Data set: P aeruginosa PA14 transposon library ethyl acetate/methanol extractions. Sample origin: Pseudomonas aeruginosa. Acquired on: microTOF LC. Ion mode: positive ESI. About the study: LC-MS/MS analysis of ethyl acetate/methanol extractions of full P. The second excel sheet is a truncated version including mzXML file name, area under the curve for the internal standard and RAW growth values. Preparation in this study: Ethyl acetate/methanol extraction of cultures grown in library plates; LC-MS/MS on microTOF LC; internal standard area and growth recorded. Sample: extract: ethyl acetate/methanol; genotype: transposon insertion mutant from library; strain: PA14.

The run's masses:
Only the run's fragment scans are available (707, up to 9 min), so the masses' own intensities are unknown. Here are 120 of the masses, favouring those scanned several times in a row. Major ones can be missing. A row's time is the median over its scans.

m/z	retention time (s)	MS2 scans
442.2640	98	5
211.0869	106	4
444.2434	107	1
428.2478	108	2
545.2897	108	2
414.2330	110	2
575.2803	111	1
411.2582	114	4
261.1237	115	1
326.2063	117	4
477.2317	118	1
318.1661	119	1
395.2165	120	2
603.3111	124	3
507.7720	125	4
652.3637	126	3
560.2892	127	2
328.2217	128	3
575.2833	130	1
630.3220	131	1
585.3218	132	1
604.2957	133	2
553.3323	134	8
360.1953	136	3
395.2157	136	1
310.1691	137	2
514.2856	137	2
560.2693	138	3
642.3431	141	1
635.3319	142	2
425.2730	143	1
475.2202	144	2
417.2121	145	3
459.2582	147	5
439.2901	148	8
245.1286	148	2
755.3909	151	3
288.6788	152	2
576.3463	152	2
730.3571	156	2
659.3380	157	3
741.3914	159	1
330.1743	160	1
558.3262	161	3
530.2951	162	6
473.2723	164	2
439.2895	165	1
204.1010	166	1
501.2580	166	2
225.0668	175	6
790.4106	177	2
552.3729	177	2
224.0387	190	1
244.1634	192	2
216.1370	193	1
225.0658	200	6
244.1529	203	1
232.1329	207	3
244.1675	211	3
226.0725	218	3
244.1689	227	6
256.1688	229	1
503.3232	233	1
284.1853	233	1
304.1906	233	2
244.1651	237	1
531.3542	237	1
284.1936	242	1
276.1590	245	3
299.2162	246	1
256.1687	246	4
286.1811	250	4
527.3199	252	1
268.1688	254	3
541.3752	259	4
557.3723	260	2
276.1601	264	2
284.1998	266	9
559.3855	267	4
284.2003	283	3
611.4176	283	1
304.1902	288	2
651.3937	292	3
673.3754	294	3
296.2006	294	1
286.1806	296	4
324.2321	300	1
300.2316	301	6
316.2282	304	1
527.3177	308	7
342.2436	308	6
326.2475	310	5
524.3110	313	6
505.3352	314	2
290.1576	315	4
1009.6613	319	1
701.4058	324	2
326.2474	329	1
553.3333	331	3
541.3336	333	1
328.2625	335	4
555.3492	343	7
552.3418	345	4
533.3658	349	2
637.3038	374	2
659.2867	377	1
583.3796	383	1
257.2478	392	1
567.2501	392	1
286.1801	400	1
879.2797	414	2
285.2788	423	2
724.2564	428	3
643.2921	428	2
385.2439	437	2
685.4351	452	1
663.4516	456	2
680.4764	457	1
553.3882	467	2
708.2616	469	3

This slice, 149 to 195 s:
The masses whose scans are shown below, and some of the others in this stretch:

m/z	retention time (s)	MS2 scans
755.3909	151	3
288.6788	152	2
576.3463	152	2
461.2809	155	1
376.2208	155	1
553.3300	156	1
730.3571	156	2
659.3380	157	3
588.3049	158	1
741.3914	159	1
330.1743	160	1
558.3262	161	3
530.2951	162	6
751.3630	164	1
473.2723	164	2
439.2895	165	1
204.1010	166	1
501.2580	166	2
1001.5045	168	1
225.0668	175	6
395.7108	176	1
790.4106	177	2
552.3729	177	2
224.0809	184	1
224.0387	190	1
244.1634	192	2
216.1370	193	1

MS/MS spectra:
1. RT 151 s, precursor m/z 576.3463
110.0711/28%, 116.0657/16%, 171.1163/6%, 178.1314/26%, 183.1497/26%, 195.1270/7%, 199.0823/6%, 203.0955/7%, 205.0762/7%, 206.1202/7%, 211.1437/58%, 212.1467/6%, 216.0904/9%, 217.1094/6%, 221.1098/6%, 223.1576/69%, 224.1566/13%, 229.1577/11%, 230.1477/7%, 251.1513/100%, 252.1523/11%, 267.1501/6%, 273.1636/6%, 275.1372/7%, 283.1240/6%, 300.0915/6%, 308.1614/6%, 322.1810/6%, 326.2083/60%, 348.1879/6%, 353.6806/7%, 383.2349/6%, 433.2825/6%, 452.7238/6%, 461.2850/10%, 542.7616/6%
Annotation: Likely formula C28H45N7O6 ([M+H]+, ion C28H46N7O6+). A better scan would help confirm this.
Structure candidates for C28H45N7O6 [M+H]+, most likely first:
CC(C)CC(NC(=O)C1CCCN1C(=O)C(CC(C)C)NC(=O)C(N)Cc1cnc[nH]1)C(=O)N1CCCC1C(=O)O (0.28)
CCC(C)C(NC(=O)C1CCCN1C(=O)C(NC(=O)C(N)Cc1cnc[nH]1)C(C)CC)C(=O)N1CCCC1C(=O)O (in silico) (0.03)
none of these (0.69)

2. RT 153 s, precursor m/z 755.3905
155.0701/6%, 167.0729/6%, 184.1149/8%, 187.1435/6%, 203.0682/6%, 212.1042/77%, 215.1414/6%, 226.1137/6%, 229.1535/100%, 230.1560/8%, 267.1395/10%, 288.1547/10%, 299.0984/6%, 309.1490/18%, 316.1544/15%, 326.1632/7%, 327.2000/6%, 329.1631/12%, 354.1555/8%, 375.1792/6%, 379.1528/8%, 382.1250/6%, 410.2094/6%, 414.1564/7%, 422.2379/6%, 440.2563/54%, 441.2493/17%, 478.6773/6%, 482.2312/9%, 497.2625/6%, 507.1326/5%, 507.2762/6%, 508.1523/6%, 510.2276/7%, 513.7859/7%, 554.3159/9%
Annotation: Tentative composition C33H55N8O12+. A better scan would help confirm this.

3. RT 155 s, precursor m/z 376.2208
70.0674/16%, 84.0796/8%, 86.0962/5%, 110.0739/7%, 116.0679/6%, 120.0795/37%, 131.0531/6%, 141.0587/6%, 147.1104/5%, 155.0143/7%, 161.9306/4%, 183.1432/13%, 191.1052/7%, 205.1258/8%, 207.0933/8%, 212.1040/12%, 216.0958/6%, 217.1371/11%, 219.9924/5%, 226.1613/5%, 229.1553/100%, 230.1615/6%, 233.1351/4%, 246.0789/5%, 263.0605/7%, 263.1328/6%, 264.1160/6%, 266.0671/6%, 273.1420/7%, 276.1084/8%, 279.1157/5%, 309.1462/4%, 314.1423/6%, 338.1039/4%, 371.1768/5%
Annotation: Fragments: 229.1553 C11H21N2O3+, 226.1613 C16H20N+, 216.0958 C8H14N3O4+, 212.1040 C9H14N3O3+, 120.0795 C8H10N+, 84.0796 C5H10N+. Tentative composition C20H30N3O4+.
Structure candidates for C20H29N3O4 [M+H]+, most likely first:
Phe-Pro-Ile, CCC(C)C(NC(=O)C1CCCN1C(=O)C(N)Cc1ccccc1)C(=O)O (0.31)
CC(C)C(NC(=O)C1CCN(C(=O)C(N)Cc2ccccc2)CC1)C(=O)O (0.05)
none of these (0.64)

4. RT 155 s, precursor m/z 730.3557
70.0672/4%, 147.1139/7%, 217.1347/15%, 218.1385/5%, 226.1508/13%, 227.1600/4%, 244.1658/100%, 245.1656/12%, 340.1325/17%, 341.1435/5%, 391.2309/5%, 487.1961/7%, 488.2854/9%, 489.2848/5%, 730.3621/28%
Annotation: Assigned ions: 244.1658 C11H22N3O3+, 226.1508 C6H20N5O4+, 147.1139 C6H15N2O2+. Likely formula C35H51N7O8S ([M+H]+, ion C35H52N7O8S+).

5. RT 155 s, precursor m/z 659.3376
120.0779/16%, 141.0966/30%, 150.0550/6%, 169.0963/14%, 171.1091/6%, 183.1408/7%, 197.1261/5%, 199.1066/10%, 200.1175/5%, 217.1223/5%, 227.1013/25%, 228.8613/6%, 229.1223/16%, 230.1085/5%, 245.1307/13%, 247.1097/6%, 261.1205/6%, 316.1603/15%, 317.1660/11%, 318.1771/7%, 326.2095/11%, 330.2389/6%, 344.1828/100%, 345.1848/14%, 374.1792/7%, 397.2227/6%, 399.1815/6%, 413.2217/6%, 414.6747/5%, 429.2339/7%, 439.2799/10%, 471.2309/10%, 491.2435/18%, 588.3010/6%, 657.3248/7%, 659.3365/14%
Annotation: Likely formula C32H46N6O9 ([M+H]+, ion C32H47N6O9+). A better scan would help confirm this.
Structure candidates for C32H46N6O9 [M+H]+, most likely first:
CC(N)C(=O)N1CCCC1C(=O)NC(Cc1ccccc1)C(=O)N1CCCC1C(=O)NC(CCC(=O)O)C(=O)NC(C(=O)O)C(C)C (in silico) (0.20)
none of these (0.80)

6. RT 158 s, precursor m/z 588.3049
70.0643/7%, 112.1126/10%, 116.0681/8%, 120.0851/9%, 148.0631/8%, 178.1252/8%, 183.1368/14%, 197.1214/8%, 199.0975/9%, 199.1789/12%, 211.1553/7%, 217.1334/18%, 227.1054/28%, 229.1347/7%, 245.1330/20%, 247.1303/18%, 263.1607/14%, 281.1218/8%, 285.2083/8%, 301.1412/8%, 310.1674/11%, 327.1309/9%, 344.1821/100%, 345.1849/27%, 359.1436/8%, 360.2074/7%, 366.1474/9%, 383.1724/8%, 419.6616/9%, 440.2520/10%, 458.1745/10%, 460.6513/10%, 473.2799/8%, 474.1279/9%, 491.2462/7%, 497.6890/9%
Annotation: Likely formula C29H41N5O8 ([M+H]+, ion C29H42N5O8+). A better scan would help confirm this.

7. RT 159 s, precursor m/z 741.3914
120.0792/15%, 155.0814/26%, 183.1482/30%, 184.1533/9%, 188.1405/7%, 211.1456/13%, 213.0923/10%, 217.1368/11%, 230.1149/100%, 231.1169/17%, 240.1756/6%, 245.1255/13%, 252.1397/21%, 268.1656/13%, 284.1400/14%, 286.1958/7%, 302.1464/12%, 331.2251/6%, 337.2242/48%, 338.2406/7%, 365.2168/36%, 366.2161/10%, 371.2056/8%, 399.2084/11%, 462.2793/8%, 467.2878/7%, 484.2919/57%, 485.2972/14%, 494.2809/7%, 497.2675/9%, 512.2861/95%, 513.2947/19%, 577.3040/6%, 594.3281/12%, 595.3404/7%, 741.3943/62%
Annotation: [M+H]+ of C36H52N8O9; a weak lead is CCC(C)C(NC(=O)C1CCCN1C(=O)CNC(=O)C1CCCN1C(=O)C(N)Cc1ccccc1)C(=O)N1CCCC1C(=O)NC(CC(N)=O)C(=O)O or something close to it.

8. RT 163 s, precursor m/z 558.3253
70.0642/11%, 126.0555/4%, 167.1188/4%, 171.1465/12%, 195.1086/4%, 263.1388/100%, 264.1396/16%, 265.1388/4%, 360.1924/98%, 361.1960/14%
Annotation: [M+H]+ of C29H43N5O6; probably CC(C)C(N)C(=O)NC(C(=O)N1CCCC1C(=O)N1CCCC1C(=O)NC(Cc1ccccc1)C(=O)O)C(C)C or a near isomer. Likely class: Polypeptides.

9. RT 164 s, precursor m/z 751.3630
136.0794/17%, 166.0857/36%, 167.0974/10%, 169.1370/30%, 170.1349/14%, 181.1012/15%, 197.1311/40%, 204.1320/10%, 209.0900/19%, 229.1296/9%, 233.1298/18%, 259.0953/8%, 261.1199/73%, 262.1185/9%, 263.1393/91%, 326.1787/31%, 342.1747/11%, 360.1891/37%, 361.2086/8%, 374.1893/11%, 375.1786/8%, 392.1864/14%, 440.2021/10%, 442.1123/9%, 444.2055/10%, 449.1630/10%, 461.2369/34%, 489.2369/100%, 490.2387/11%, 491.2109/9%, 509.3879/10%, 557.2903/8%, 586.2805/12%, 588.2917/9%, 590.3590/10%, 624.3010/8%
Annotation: [M+H]+ of C38H50N6O10; a weak lead is CC(C)C(NC(=O)C1CCCN1C(=O)C(N)Cc1ccc(O)cc1)C(=O)NC(CCC(=O)O)C(=O)N1CCCC1C(=O)NC(Cc1ccccc1)C(=O)O or something close to it. A better scan would help confirm this.

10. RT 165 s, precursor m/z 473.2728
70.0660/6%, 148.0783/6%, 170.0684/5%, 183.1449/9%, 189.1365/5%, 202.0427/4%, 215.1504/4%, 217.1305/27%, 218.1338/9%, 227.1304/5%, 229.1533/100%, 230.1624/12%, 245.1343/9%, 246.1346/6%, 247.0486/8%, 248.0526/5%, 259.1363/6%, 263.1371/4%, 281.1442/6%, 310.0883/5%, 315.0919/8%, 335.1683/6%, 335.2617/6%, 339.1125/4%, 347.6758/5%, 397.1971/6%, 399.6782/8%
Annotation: Likely formula C25H36N4O5 ([M+H]+, ion C25H37N4O5+). Likely class: Polypeptides. A better scan would help confirm this.
Structure candidates for C25H36N4O5 [M+H]+, most likely first:
CCC(C)C(NC(=O)C1CCCN1C(=O)C(Cc1ccccc1)NC(=O)C1CCCN1)C(=O)O (in silico) (0.17)
CC(C)CC(NC(=O)C1CCCN1C(=O)C(Cc1ccccc1)NC(=O)C1CCCN1)C(=O)O (in silico) (0.03)
none of these (0.80)

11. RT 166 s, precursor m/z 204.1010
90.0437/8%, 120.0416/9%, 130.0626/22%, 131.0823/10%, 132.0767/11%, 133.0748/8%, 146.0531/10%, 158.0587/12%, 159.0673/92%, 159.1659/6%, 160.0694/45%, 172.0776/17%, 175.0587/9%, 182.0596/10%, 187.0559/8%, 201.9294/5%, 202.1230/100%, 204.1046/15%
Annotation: Tentative composition C12H14NO2+. A better scan would help confirm this. Much of the strong signal is not assigned to this ion.

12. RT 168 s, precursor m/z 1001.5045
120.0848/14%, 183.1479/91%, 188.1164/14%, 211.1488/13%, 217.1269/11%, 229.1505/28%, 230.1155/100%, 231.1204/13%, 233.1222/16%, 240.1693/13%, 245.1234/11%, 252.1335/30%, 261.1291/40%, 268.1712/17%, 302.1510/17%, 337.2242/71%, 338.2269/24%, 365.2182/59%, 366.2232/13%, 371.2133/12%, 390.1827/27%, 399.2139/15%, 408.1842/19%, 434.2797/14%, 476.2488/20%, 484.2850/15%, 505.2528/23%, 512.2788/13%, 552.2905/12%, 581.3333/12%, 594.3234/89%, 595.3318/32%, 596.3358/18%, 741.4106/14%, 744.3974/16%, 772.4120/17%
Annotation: Likely formula C50H68N10O12 ([M+H]+, ion C50H69N10O12+). A better scan would help confirm this.
Structure candidates for C50H68N10O12 [M+H]+, most likely first:
CCC(C)C(NC(=O)C1CCCN1C(=O)CNC(=O)C1CCCN1C(=O)C(Cc1ccccc1)NC(=O)C1CCCN1C(=O)C(N)Cc1ccc(O)cc1)C(=O)N1CCCC1C(=O)NC(CC(N)=O)C(=O)O (0.39)
none of these (0.61)

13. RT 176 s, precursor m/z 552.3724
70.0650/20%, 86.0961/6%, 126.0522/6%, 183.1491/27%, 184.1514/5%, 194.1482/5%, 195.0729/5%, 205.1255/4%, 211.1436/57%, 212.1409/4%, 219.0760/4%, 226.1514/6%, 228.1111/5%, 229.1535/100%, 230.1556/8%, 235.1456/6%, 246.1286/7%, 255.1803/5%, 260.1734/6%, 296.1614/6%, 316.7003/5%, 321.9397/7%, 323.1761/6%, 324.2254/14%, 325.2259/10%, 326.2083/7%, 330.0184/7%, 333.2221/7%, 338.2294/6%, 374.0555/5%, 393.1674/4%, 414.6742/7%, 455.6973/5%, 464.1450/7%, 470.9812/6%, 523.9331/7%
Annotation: Tentative composition C28H50N5O6+.
Structure candidates for C28H49N5O6 [M+H]+, most likely first:
CCC(C)C(N)C(=O)N1CCCC1C(=O)NC(C(=O)N1CCCC1C(=O)NC(C(=O)O)C(C)CC)C(C)CC (in silico) (0.20)
none of these (0.80)

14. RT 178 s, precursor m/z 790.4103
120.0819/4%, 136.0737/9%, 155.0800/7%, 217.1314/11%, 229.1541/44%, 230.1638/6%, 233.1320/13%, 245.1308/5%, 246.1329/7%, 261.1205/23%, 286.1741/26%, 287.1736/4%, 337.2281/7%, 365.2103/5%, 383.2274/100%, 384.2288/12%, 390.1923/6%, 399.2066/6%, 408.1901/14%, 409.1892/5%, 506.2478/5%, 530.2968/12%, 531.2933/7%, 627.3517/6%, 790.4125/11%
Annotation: [M+H]+ of C41H55N7O9; a weak lead is CCC(C)C(NC(=O)C1CCCN1C(=O)CNC(=O)C1CCCN1C(=O)C(Cc1ccccc1)NC(=O)C1CCCN1C(=O)C(N)Cc1ccc(O)cc1)C(=O)O or something close to it.

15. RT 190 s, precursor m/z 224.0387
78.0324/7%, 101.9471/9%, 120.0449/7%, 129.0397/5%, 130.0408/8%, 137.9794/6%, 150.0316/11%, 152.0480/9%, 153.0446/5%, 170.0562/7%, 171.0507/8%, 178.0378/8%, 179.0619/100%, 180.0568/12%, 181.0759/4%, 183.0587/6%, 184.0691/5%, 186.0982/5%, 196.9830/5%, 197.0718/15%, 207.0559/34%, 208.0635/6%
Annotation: Tentative composition C10H10NO3S+. A better scan would help confirm this. Much of the strong signal is not assigned to this ion.

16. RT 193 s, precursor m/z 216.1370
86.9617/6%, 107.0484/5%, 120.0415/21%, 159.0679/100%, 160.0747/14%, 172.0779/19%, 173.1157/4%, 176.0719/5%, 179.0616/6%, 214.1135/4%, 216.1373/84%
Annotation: [M+H]+ of C14H17NO; a weak lead is 4-pentyl-1H-quinolin-2-one, CCCCCc1cc(=O)[nH]c2ccccc12 or something close to it. A better scan would help confirm this.

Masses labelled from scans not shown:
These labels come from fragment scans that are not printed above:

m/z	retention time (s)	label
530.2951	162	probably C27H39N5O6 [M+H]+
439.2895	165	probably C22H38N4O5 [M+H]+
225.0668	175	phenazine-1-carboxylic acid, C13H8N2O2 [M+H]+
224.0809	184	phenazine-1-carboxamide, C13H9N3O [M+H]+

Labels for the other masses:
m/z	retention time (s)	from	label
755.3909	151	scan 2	tentatively C33H55N8O12+
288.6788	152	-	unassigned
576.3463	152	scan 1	probably C28H45N7O6 [M+H]+
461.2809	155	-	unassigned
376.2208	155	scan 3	tentatively C20H30N3O4+
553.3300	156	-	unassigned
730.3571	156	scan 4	probably C35H51N7O8S [M+H]+
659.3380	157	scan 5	probably C32H46N6O9 [M+H]+
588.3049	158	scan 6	probably C29H41N5O8 [M+H]+
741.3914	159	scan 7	tentatively CCC(C)C(NC(=O)C1CCCN1C(=O)CNC(=O)C1CCCN1C(=O)C(N)Cc1ccccc1)C(=O)N1CCCC1C(=O)NC(CC(N)=O)C(=O)O or an isomer, C36H52N8O9 [M+H]+
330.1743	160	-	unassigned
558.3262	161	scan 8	likely CC(C)C(N)C(=O)NC(C(=O)N1CCCC1C(=O)N1CCCC1C(=O)NC(Cc1ccccc1)C(=O)O)C(C)C or an isomer, C29H43N5O6 [M+H]+
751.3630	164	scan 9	tentatively CC(C)C(NC(=O)C1CCCN1C(=O)C(N)Cc1ccc(O)cc1)C(=O)NC(CCC(=O)O)C(=O)N1CCCC1C(=O)NC(Cc1ccccc1)C(=O)O or an isomer, C38H50N6O10 [M+H]+
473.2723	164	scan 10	probably C25H36N4O5 [M+H]+
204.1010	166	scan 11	tentatively C12H14NO2+ (the spectrum may be mixed)
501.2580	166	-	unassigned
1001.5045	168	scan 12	probably C50H68N10O12 [M+H]+
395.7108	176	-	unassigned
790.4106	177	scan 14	tentatively CCC(C)C(NC(=O)C1CCCN1C(=O)CNC(=O)C1CCCN1C(=O)C(Cc1ccccc1)NC(=O)C1CCCN1C(=O)C(N)Cc1ccc(O)cc1)C(=O)O or an isomer, C41H55N7O9 [M+H]+
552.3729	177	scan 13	tentatively C28H50N5O6+
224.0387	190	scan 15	tentatively C10H10NO3S+ (the spectrum may be mixed)
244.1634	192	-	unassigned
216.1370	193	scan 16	tentatively 4-pentyl-1H-quinolin-2-one or an isomer, C14H17NO [M+H]+